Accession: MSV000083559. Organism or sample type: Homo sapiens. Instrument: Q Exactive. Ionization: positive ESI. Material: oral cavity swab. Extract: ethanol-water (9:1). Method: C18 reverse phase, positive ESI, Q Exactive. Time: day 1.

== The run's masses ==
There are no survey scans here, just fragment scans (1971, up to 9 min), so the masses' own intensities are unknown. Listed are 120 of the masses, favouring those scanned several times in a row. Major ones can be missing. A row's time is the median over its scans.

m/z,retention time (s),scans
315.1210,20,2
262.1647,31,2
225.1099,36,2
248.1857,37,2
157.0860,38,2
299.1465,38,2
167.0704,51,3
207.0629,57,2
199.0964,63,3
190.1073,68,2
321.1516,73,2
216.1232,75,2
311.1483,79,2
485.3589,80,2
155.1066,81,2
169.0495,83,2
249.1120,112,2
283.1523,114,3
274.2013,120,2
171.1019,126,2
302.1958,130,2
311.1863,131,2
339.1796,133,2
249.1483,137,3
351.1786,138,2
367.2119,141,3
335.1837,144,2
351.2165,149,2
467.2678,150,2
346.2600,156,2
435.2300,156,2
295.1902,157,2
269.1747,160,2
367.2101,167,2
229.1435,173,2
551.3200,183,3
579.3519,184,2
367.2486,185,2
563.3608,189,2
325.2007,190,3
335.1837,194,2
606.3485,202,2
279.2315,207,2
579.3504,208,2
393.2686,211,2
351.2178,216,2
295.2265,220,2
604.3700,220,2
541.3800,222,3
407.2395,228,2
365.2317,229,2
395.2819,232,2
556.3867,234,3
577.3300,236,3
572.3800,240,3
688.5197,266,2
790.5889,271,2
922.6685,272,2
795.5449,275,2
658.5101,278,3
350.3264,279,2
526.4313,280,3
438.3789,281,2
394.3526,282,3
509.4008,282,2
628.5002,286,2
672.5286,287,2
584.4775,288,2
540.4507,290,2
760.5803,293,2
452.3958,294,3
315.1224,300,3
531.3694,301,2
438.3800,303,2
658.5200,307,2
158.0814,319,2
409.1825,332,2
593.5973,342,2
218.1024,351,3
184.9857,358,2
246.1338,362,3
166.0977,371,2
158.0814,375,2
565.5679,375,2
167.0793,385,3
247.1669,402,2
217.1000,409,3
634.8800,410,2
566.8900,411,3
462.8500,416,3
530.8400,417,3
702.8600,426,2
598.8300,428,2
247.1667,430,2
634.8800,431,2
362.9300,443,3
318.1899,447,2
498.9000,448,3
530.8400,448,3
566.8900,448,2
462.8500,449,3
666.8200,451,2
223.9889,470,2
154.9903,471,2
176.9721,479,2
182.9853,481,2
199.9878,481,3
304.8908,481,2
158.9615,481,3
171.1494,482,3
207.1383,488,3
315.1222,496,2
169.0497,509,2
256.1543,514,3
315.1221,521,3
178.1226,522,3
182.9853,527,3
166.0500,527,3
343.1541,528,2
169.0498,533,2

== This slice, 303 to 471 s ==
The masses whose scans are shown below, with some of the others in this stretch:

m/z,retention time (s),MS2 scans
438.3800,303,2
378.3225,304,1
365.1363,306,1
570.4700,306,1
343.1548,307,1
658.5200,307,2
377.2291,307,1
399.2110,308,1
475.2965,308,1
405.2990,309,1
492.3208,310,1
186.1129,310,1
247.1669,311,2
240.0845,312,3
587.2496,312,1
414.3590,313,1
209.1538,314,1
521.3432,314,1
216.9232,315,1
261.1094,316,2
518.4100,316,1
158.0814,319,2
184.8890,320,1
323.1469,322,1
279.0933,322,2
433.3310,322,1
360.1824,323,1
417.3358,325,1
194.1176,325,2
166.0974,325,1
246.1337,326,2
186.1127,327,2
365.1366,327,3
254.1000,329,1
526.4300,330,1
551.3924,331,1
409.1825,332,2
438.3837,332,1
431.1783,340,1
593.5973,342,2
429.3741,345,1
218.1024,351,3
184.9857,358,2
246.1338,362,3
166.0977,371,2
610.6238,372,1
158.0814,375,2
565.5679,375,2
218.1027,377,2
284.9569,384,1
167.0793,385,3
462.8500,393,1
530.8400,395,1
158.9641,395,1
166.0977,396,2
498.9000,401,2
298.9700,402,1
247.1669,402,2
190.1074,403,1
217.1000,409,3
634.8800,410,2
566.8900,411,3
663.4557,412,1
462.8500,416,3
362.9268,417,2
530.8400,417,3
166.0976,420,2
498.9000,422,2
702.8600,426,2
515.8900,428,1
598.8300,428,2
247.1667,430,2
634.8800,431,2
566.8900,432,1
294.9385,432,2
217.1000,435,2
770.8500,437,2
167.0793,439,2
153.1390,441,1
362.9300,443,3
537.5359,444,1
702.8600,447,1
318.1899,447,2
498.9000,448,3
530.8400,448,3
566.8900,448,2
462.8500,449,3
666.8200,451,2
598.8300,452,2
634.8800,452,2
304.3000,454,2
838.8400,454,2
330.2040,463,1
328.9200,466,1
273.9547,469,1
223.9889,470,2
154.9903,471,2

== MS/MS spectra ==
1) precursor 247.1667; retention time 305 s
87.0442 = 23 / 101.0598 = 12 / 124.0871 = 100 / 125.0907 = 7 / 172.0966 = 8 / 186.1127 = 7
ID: Ion formula probably C12H19N6+. This ion alone may not settle the call. (p = 0.78).
Fragment ions:
124.0871 = C6H10N3+

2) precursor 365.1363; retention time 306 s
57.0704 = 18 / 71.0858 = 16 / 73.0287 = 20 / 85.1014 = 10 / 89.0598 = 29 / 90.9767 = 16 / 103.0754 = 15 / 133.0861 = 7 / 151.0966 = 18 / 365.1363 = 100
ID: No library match. Formula: undetermined. Low-mass fragments fit 89.0598 C4H9O2+, 85.1014 C6H13+, 73.0287 C3H5O2+, 71.0858 C5H11+, 57.0704 C4H9+. Commonly read as 89.0598 (polyethylene glycol unit), though other structures fit.

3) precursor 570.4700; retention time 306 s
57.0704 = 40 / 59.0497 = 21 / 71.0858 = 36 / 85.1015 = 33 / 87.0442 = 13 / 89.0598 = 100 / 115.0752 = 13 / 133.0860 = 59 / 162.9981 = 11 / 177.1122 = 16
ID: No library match. Formula: undetermined. Low-mass fragments fit 89.0598 C4H9O2+, 87.0442 C4H7O2+, 85.1015 C6H13+, 71.0858 C5H11+, 59.0497 C3H7O+, 57.0704 C4H9+. Commonly read as 89.0598 (polyethylene glycol unit), though other structures fit.

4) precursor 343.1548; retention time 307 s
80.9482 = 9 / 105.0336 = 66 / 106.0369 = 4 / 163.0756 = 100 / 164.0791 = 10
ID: Tentatively Di(propylene glycol) dibenzoate, CC(COCC(C)OC(=O)c1ccccc1)OC(=O)c1ccccc1 (C20H22O5, [M+H]+). (p = 0.60).
Possible structures for C20H22O5 [M+H]+ (probability):
0.60 Di(propylene glycol) dibenzoate, CC(COCC(C)OC(=O)c1ccccc1)OC(=O)c1ccccc1
0.11 2-(2-benzoyloxypropoxy)propyl benzoate, CC(COC(=O)c1ccccc1)OCC(C)OC(=O)c1ccccc1
0.10 3-(3-benzoyloxypropoxy)propyl benzoate, O=C(OCCCOCCCOC(=O)c1ccccc1)c1ccccc1
0.09 2-(1-benzoyloxypropan-2-yloxy)propyl benzoate, CC(COC(=O)c1ccccc1)OC(C)COC(=O)c1ccccc1
0.10 not listed
Fragment ions:
163.0756 = C10H11O2+
105.0336 = C7H5O+

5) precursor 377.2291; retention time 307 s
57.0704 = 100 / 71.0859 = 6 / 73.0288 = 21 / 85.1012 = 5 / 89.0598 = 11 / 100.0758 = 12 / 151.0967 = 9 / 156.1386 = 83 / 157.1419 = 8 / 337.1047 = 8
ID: Ion formula probably C29H29+. Possibly formed in the source. Much of the strong signal is not assigned to this ion.

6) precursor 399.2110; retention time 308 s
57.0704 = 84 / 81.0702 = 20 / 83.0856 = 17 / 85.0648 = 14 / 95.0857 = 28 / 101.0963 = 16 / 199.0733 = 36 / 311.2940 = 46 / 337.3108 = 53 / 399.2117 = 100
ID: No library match. Formula: undetermined. Low-mass fragments fit 95.0857 C7H11+, 83.0856 C6H11+, 81.0702 C6H9+, 57.0704 C4H9+.

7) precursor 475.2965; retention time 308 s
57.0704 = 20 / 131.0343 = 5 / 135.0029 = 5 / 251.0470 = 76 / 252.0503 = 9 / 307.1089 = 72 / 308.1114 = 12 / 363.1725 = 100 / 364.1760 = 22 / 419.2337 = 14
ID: Likely formula C28H43O4P ([M+H]+, ion C28H44O4P+). (p = 0.89). Class: Organic phosphoric acids and derivatives.
Fragment ions:
419.2337 = C24H36O4P+ (loss of C4H8)
363.1725 = C20H28O4P+
307.1089 = C16H20O4P+
251.0470 = C12H12O4P+
57.0704 = C4H9+

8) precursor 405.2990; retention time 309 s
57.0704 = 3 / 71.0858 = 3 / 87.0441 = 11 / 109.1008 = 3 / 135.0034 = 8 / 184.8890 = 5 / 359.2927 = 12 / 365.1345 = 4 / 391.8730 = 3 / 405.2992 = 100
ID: Ion formula probably C25H41O4+. This scan alone may not settle the call. (p = 0.83).
Possible structures for C25H40O4 [M+H]+ (probability):
0.13 CC(=O)OC1CCC2C3CCC4CC(C5(C)OCCO5)CCC4(C)C3CCC12C
0.03 CC1(C2CCC3C4CCC5CC(CC(=O)O)CCC5(C)C4CCC32C)OCCO1
0.84 not listed
Fragment ions:
405.2992 = C25H41O4+ (precursor)
359.2927 = C24H39O2+ (loss of CH2O2)
109.1008 = C8H13+
87.0441 = C4H7O2+
71.0858 = C5H11+
57.0704 = C4H9+

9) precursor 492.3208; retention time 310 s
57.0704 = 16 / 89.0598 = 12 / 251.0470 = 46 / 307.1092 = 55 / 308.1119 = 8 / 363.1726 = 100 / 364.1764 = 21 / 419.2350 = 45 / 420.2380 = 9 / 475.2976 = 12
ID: Appears at about the same time as scan 7, and the two masses fit one molecule, C28H43O4P, as [M+H]+ there and [M+NH4]+ here. Tentatively bis(2,4-ditert-butylphenyl) hydrogen phosphate, CC(C)(C)c1ccc(OP(=O)(O)Oc2ccc(C(C)(C)C)cc2C(C)(C)C)c(C(C)(C)C)c1 (C28H43O4P, [M+NH4]+). (p = 0.64).
Possible structures for C28H43O4P [M+NH4]+ (probability):
0.64 bis(2,4-ditert-butylphenyl) hydrogen phosphate, CC(C)(C)c1ccc(OP(=O)(O)Oc2ccc(C(C)(C)C)cc2C(C)(C)C)c(C(C)(C)C)c1
0.04 bis(2,6-ditert-butylphenyl) hydrogen phosphate, CC(C)(C)c1cccc(C(C)(C)C)c1OP(=O)(O)Oc1c(C(C)(C)C)cccc1C(C)(C)C
0.03 bis(3,5-ditert-butylphenyl) hydrogen phosphate, CC(C)(C)c1cc(OP(=O)(O)Oc2cc(C(C)(C)C)cc(C(C)(C)C)c2)cc(C(C)(C)C)c1
0.29 not listed
Fragment ions:
475.2976 = C28H44O4P+ (loss of NH3)
419.2350 = C24H36O4P+ (loss of C4H11N)
363.1726 = C20H28O4P+
307.1092 = C16H20O4P+
251.0470 = C12H12O4P+
57.0704 = C4H9+

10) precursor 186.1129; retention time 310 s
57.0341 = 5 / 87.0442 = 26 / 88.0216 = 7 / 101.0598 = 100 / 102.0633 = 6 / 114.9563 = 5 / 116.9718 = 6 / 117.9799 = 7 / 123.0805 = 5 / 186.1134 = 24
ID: Ion formula probably C9H16NO3+. (p = 0.63).
Fragment ions:
186.1134 = C9H16NO3+ (precursor)
101.0598 = C5H9O2+ (loss of C4H7NO)
87.0442 = C4H7O2+ (loss of C5H9NO)
57.0341 = C3H5O+

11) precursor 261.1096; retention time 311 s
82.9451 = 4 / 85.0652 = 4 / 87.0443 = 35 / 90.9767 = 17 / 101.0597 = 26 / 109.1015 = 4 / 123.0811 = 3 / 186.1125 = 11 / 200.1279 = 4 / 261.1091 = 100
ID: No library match. Formula: undetermined. Low-mass fragments fit 109.1015 C8H13+, 87.0443 C4H7O2+, 85.0652 C5H9O+.

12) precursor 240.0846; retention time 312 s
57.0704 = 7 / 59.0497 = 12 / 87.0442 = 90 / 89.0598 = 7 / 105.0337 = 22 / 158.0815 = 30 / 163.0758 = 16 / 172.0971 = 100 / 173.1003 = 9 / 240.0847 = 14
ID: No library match. Formula: undetermined. Low-mass fragments fit 89.0598 C4H9O2+, 87.0442 C4H7O2+, 59.0497 C3H7O+, 57.0704 C4H9+.

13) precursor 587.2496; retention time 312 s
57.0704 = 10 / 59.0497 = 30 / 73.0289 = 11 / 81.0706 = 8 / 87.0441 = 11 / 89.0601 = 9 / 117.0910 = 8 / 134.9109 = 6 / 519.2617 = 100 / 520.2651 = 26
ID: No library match. Formula: undetermined. Low-mass fragments fit 89.0601 C4H9O2+, 87.0441 C4H7O2+, 81.0706 C6H9+, 73.0289 C3H5O2+, 59.0497 C3H7O+, 57.0704 C4H9+.

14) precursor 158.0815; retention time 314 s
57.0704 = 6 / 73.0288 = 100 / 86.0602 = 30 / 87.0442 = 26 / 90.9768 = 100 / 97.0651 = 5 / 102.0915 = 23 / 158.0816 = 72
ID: Ion formula probably C7H12NO3+. (p = 0.81).
Fragment ions:
158.0816 = C7H12NO3+ (precursor)
102.0915 = C5H12NO+ (loss of C2O2)
97.0651 = C6H9O+ (loss of CH3NO2)
87.0442 = C4H7O2+ (loss of C3H5NO)
86.0602 = C4H8NO+ (loss of C3H4O2)
73.0288 = C3H5O2+ (loss of C4H7NO)
57.0704 = C4H9+

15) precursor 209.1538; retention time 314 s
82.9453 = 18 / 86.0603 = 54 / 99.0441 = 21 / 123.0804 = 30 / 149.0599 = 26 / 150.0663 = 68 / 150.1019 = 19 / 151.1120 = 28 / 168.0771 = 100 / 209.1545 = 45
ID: Ion formula probably C13H21O2+.

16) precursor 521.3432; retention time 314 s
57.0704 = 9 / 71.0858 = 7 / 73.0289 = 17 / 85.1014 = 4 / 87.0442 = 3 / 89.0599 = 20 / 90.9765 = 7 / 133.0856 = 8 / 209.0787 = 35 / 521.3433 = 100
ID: Ion formula probably C28H50NaO7+.
Fragment ions:
521.3433 = C28H50NaO7+ (precursor)
209.0787 = C9H14NaO4+
87.0442 = C4H7O2+
85.1014 = C6H13+
73.0289 = C3H5O2+
71.0858 = C5H11+
57.0704 = C4H9+

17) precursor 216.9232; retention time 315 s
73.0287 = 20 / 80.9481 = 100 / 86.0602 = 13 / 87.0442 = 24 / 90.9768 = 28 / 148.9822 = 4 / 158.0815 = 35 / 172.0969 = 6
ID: Likely inorganic or metal-containing ion. (p = 0.80)

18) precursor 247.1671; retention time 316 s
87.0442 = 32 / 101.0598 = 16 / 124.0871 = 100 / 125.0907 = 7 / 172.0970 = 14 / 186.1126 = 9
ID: Ion formula probably C12H19N6+. This ion alone may not settle the call. (p = 0.68).
Fragment ions:
124.0871 = C6H10N3+

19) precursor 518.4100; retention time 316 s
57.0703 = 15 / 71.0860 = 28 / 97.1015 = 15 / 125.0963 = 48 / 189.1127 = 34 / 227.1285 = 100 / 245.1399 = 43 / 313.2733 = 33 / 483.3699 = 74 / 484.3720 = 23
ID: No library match. Formula: undetermined. Low-mass fragments fit 97.1015 C7H13+, 71.0860 C5H11+, 57.0703 C4H9+.

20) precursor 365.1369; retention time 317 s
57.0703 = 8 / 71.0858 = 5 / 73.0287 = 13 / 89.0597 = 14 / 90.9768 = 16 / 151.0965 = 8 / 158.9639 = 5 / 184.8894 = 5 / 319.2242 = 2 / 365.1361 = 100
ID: Ion formula probably C20H22NaO5+. This ion alone may not settle the call. (p = 0.73).
Fragment ions:
365.1361 = C20H22NaO5+ (precursor)
151.0965 = C6H15O4+
73.0287 = C3H5O2+
71.0858 = C5H11+
57.0703 = C4H9+

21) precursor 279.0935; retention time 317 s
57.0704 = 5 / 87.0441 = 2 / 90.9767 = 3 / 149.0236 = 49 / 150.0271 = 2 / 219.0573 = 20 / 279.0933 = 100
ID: Composition C18H16OP+; not identified further.

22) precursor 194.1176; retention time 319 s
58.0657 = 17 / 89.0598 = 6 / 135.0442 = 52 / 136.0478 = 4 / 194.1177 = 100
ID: Tentatively (4-carboxyphenyl)methyl-trimethylazanium, C[N+](C)(C)Cc1ccc(C(=O)O)cc1 or a related isomer (C11H16NO2, [M]+). (p = 0.52).
Possible structures for C11H16NO2 [M]+ (probability):
0.39 (4-carboxyphenyl)methyl-trimethylazanium, C[N+](C)(C)Cc1ccc(C(=O)O)cc1
0.06 (3-carboxyphenyl)methyl-trimethylazanium, C[N+](C)(C)Cc1cccc(C(=O)O)c1
0.55 not listed
Fragment ions:
194.1177 = C11H16NO2+ (precursor)
135.0442 = C8H7O2+ (loss of C3H9N)
58.0657 = C3H8N+

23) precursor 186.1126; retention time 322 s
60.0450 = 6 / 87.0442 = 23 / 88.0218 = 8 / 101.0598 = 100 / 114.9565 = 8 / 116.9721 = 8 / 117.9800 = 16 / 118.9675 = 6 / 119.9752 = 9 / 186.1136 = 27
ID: Ion formula probably C9H16NO3+. (p = 0.63).
Fragment ions:
186.1136 = C9H16NO3+ (precursor)
101.0598 = C5H9O2+ (loss of C4H7NO)
87.0442 = C4H7O2+ (loss of C5H9NO)
60.0450 = C2H6NO+

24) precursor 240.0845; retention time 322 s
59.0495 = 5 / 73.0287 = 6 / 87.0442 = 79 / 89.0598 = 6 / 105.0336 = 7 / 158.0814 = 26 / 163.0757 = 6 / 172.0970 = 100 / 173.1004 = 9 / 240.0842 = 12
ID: Likely formula C9H15NO5 ([M+Na]+, ion C9H15NNaO5+). This ion alone may not settle the call. (p = 0.73).
Fragment ions:
240.0842 = C9H15NNaO5+ (precursor)
172.0970 = C8H14NO3+ (loss of CHNaO2)
158.0814 = C7H12NO3+ (loss of C2H3NaO2)
105.0336 = C7H5O+
89.0598 = C4H9O2+
87.0442 = C4H7O2+
73.0287 = C3H5O2+
59.0495 = C3H7O+

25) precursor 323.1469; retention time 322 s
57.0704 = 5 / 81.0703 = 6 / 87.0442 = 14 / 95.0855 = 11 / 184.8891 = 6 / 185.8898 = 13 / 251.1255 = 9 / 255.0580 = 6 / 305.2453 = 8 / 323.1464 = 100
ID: Ion formula probably C15H24NaO6+. This scan alone may not settle the call. (p = 0.73).
Fragment ions:
323.1464 = C15H24NaO6+ (precursor)
251.1255 = C12H20NaO4+ (loss of C3H4O2)
95.0855 = C7H11+
87.0442 = C4H7O2+
81.0703 = C6H9+
57.0704 = C4H9+

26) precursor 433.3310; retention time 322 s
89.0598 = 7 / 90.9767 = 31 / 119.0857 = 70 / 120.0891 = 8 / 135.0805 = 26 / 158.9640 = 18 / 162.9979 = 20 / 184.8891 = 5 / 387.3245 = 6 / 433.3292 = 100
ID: Ion formula probably C27H45O4+. This scan alone may not settle the call. (p = 0.84).
Fragment ions:
433.3292 = C27H45O4+ (precursor)
387.3245 = C26H43O2+ (loss of CH2O2)
119.0857 = C9H11+

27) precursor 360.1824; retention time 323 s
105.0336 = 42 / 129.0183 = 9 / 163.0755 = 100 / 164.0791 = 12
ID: Tentatively Di(propylene glycol) dibenzoate, CC(COCC(C)OC(=O)c1ccccc1)OC(=O)c1ccccc1 (C20H22O5, [M+NH4]+). (p = 0.62).
Possible structures for C20H22O5 [M+NH4]+ (probability):
0.62 Di(propylene glycol) dibenzoate, CC(COCC(C)OC(=O)c1ccccc1)OC(=O)c1ccccc1
0.14 2-(2-benzoyloxypropoxy)propyl benzoate, CC(COC(=O)c1ccccc1)OCC(C)OC(=O)c1ccccc1
0.06 2-(1-benzoyloxypropan-2-yloxy)propyl benzoate, CC(COC(=O)c1ccccc1)OC(C)COC(=O)c1ccccc1
0.04 3-(3-benzoyloxypropoxy)propyl benzoate, O=C(OCCCOCCCOC(=O)c1ccccc1)c1ccccc1
0.14 not listed
Fragment ions:
163.0755 = C10H11O2+
129.0183 = C5H5O4+
105.0336 = C7H5O+

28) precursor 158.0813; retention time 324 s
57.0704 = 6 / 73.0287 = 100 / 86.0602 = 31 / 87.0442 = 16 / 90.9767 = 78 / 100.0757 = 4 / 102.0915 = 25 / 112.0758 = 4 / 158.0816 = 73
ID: Ion formula probably C7H12NO3+. (p = 0.81).
Fragment ions:
158.0816 = C7H12NO3+ (precursor)
112.0758 = C6H10NO+ (loss of CH2O2)
102.0915 = C5H12NO+ (loss of C2O2)
100.0757 = C5H10NO+ (loss of C2H2O2)
87.0442 = C4H7O2+ (loss of C3H5NO)
86.0602 = C4H8NO+ (loss of C3H4O2)
73.0287 = C3H5O2+ (loss of C4H7NO)
57.0704 = C4H9+

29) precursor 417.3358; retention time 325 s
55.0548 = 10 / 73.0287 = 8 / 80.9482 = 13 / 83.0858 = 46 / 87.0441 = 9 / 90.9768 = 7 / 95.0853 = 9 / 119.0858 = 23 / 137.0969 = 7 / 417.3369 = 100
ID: Ion formula probably C27H45O3+. This ion alone may not settle the call. (p = 0.50).
Fragment ions:
417.3369 = C27H45O3+ (precursor)
137.0969 = C9H13O+
119.0858 = C9H11+
95.0853 = C7H11+
87.0441 = C4H7O2+
83.0858 = C6H11+
73.0287 = C3H5O2+
55.0548 = C4H7+

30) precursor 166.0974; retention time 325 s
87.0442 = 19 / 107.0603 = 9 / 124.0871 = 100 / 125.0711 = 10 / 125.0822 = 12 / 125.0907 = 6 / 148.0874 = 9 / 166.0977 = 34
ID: Likely formula C8H11N3O ([M+H]+, ion C8H12N3O+). (p = 0.87).
Possible structures for C8H11N3O [M+H]+ (probability):
0.09 N-(2,5-dimethylpyrimidin-4-yl)acetamide, CC(=O)Nc1nc(C)ncc1C (in silico)
0.04 CC(=O)Nc1cnc(C)nc1C (in silico)
0.04 CC(=O)Nc1nc(C)cnc1C (in silico)
0.83 not listed
Fragment ions:
166.0977 = C8H12N3O+ (precursor)
148.0874 = C8H10N3+ (loss of H2O)
125.0711 = C6H9N2O+ (loss of C2H3N)
124.0871 = C6H10N3+ (loss of C2H2O)
107.0603 = C6H7N2+ (loss of C2H5NO)

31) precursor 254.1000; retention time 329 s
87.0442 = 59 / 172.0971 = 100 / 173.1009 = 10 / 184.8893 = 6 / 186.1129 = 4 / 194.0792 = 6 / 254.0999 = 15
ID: Tentatively 2-[acetyl(2-acetyloxyethyl)amino]ethyl acetate, CC(=O)OCCN(CCOC(C)=O)C(C)=O (C10H17NO5, [M+Na]+). (p = 0.65). Class: Carboxylic acids and derivatives.
Possible structures for C10H17NO5 [M+Na]+ (probability):
0.65 2-[acetyl(2-acetyloxyethyl)amino]ethyl acetate, CC(=O)OCCN(CCOC(C)=O)C(C)=O
0.35 not listed
Fragment ions:
254.0999 = C10H17NNaO5+ (precursor)
194.0792 = C8H13NNaO3+ (loss of C2H4O2)
186.1129 = C9H16NO3+ (loss of CHNaO2)
172.0971 = C8H14NO3+ (loss of C2H3NaO2)
87.0442 = C4H7O2+

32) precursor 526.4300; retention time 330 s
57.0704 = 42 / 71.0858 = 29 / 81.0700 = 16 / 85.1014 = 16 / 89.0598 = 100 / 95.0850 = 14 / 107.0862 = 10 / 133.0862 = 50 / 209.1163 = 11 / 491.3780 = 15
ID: Tentatively CCCCCCCCCCCCCOCCOCCOCCOCCOCCOCCOCCO or a related isomer (C27H56O8, [M+NH4]+). (p = 0.66). Class: Organooxygen compounds.
Fragment ions:
209.1163 = C12H17O3+
107.0862 = C8H11+
95.0850 = C7H11+
85.1014 = C6H13+
81.0700 = C6H9+
71.0858 = C5H11+
57.0704 = C4H9+

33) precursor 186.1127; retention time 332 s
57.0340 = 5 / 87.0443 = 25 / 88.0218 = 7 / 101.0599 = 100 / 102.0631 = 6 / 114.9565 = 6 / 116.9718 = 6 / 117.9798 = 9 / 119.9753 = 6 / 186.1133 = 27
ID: Ion formula probably C9H16NO3+. (p = 0.63).
Fragment ions:
186.1133 = C9H16NO3+ (precursor)
101.0599 = C5H9O2+ (loss of C4H7NO)
87.0443 = C4H7O2+ (loss of C5H9NO)
57.0340 = C3H5O+

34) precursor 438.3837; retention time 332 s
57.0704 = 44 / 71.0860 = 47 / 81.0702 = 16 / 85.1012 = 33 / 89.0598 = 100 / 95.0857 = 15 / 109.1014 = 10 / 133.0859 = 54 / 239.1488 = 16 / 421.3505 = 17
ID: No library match. Formula: undetermined. Low-mass fragments fit 109.1014 C8H13+, 95.0857 C7H11+, 89.0598 C4H9O2+, 85.1012 C6H13+, 81.0702 C6H9+, 71.0860 C5H11+, 57.0704 C4H9+. Commonly read as 89.0598 (polyethylene glycol unit), though other structures fit.

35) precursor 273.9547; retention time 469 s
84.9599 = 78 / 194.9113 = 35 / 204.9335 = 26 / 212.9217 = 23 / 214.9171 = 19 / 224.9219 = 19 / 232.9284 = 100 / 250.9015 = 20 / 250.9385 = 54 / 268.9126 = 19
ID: Likely inorganic or metal-containing ion. (p = 0.80)

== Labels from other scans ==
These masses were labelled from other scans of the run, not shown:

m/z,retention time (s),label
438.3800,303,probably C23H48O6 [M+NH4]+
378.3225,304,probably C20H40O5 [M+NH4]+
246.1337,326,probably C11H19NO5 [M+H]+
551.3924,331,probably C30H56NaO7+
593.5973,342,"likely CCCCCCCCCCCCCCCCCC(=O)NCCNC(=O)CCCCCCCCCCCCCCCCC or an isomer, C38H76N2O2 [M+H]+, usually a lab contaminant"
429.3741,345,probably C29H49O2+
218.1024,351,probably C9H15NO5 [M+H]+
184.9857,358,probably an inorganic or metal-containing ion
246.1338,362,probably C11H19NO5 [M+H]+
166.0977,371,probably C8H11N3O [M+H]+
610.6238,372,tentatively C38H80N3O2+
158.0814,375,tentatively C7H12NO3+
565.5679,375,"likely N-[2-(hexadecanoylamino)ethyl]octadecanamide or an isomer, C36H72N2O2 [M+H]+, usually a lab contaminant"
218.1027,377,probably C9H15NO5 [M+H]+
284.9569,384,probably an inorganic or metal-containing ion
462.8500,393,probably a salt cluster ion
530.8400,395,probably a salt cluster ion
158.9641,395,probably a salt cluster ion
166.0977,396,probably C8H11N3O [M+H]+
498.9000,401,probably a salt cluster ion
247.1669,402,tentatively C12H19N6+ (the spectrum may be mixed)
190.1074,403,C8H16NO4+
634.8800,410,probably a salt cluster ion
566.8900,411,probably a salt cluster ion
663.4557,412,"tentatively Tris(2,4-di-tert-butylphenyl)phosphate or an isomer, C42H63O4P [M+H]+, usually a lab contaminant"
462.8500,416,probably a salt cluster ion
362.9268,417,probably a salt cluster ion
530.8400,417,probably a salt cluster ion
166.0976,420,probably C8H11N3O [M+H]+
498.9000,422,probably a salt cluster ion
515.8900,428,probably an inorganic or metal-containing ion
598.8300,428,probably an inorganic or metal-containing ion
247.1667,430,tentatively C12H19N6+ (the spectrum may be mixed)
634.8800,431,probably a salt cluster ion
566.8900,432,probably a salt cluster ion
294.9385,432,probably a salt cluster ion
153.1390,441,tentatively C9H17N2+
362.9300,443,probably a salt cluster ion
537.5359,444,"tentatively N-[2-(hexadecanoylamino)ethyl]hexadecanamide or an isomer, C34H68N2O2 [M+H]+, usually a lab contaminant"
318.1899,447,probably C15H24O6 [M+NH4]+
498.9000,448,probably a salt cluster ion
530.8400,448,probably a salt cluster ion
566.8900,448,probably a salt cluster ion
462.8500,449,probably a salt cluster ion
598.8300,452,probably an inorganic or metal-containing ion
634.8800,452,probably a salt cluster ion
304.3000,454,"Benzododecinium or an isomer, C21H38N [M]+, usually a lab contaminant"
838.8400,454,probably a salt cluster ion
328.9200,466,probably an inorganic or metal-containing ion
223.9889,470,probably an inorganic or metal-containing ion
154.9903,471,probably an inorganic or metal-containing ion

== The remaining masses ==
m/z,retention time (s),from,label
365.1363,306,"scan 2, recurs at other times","no label (perhaps background, or a peak's tail)"
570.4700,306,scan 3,no label
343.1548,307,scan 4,"tentatively Di(propylene glycol) dibenzoate, C20H22O5 [M+H]+, usually a lab contaminant"
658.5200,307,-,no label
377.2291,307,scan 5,tentatively C29H29+ (the spectrum may be mixed)
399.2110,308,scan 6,no label
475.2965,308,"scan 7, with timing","probably [M+H]+ of the molecule that gives 492.3208 (C28H43O4P), usually a lab contaminant"
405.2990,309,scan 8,tentatively C25H41O4+
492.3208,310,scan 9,"tentatively bis(2,4-ditert-butylphenyl) hydrogen phosphate, C28H43O4P [M+NH4]+, usually a lab contaminant"
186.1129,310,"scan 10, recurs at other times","tentatively C9H16NO3+ (perhaps background, or a peak's tail)"
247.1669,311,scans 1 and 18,tentatively C12H19N6+
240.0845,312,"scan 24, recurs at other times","probably C9H15NO5 [M+Na]+ (perhaps background, or a peak's tail)"
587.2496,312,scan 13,no label
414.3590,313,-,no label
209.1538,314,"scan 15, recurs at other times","tentatively C13H21O2+ (perhaps background, or a peak's tail)"
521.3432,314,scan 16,tentatively C28H50NaO7+
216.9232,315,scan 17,probably an inorganic or metal-containing ion
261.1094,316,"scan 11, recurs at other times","no label (perhaps background, or a peak's tail)"
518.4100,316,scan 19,no label
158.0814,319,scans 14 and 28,tentatively C7H12NO3+
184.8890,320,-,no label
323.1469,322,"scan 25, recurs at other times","tentatively C15H24NaO6+ (perhaps background, or a peak's tail)"
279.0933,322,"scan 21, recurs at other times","probably C18H16OP+ (perhaps background, or a peak's tail)"
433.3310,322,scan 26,tentatively C27H45O4+
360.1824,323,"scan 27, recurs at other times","tentatively Di(propylene glycol) dibenzoate, C20H22O5 [M+NH4]+, usually a lab contaminant (perhaps background, or a peak's tail)"
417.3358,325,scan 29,tentatively C27H45O3+
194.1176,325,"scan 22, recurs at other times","tentatively (4-carboxyphenyl)methyl-trimethylazanium or an isomer, C11H16NO2 [M]+, usually a lab contaminant (perhaps background, or a peak's tail)"
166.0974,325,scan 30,probably C8H11N3O [M+H]+
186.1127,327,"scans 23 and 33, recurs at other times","tentatively C9H16NO3+ (perhaps background, or a peak's tail)"
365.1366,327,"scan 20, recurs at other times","tentatively C20H22NaO5+ (perhaps background, or a peak's tail)"
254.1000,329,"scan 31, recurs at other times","tentatively 2-[acetyl(2-acetyloxyethyl)amino]ethyl acetate, C10H17NO5 [M+Na]+, usually a lab contaminant (perhaps background, or a peak's tail)"
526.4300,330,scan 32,"tentatively CCCCCCCCCCCCCOCCOCCOCCOCCOCCOCCOCCO or an isomer, C27H56O8 [M+NH4]+, usually a lab contaminant"
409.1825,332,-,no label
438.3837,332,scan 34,no label
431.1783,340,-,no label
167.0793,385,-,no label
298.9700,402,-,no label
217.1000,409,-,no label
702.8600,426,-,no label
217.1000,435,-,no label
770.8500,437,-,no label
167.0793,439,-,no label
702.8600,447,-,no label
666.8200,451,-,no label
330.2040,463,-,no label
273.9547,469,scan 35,probably an inorganic or metal-containing ion

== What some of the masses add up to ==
- At 310 s, 2 masses probably come from one molecule, tentatively bis(2,4-ditert-butylphenyl) hydrogen phosphate (C28H43O4P), usually a lab contaminant: 492.3208 [M+NH4]+ and 475.2965 [M+H]+.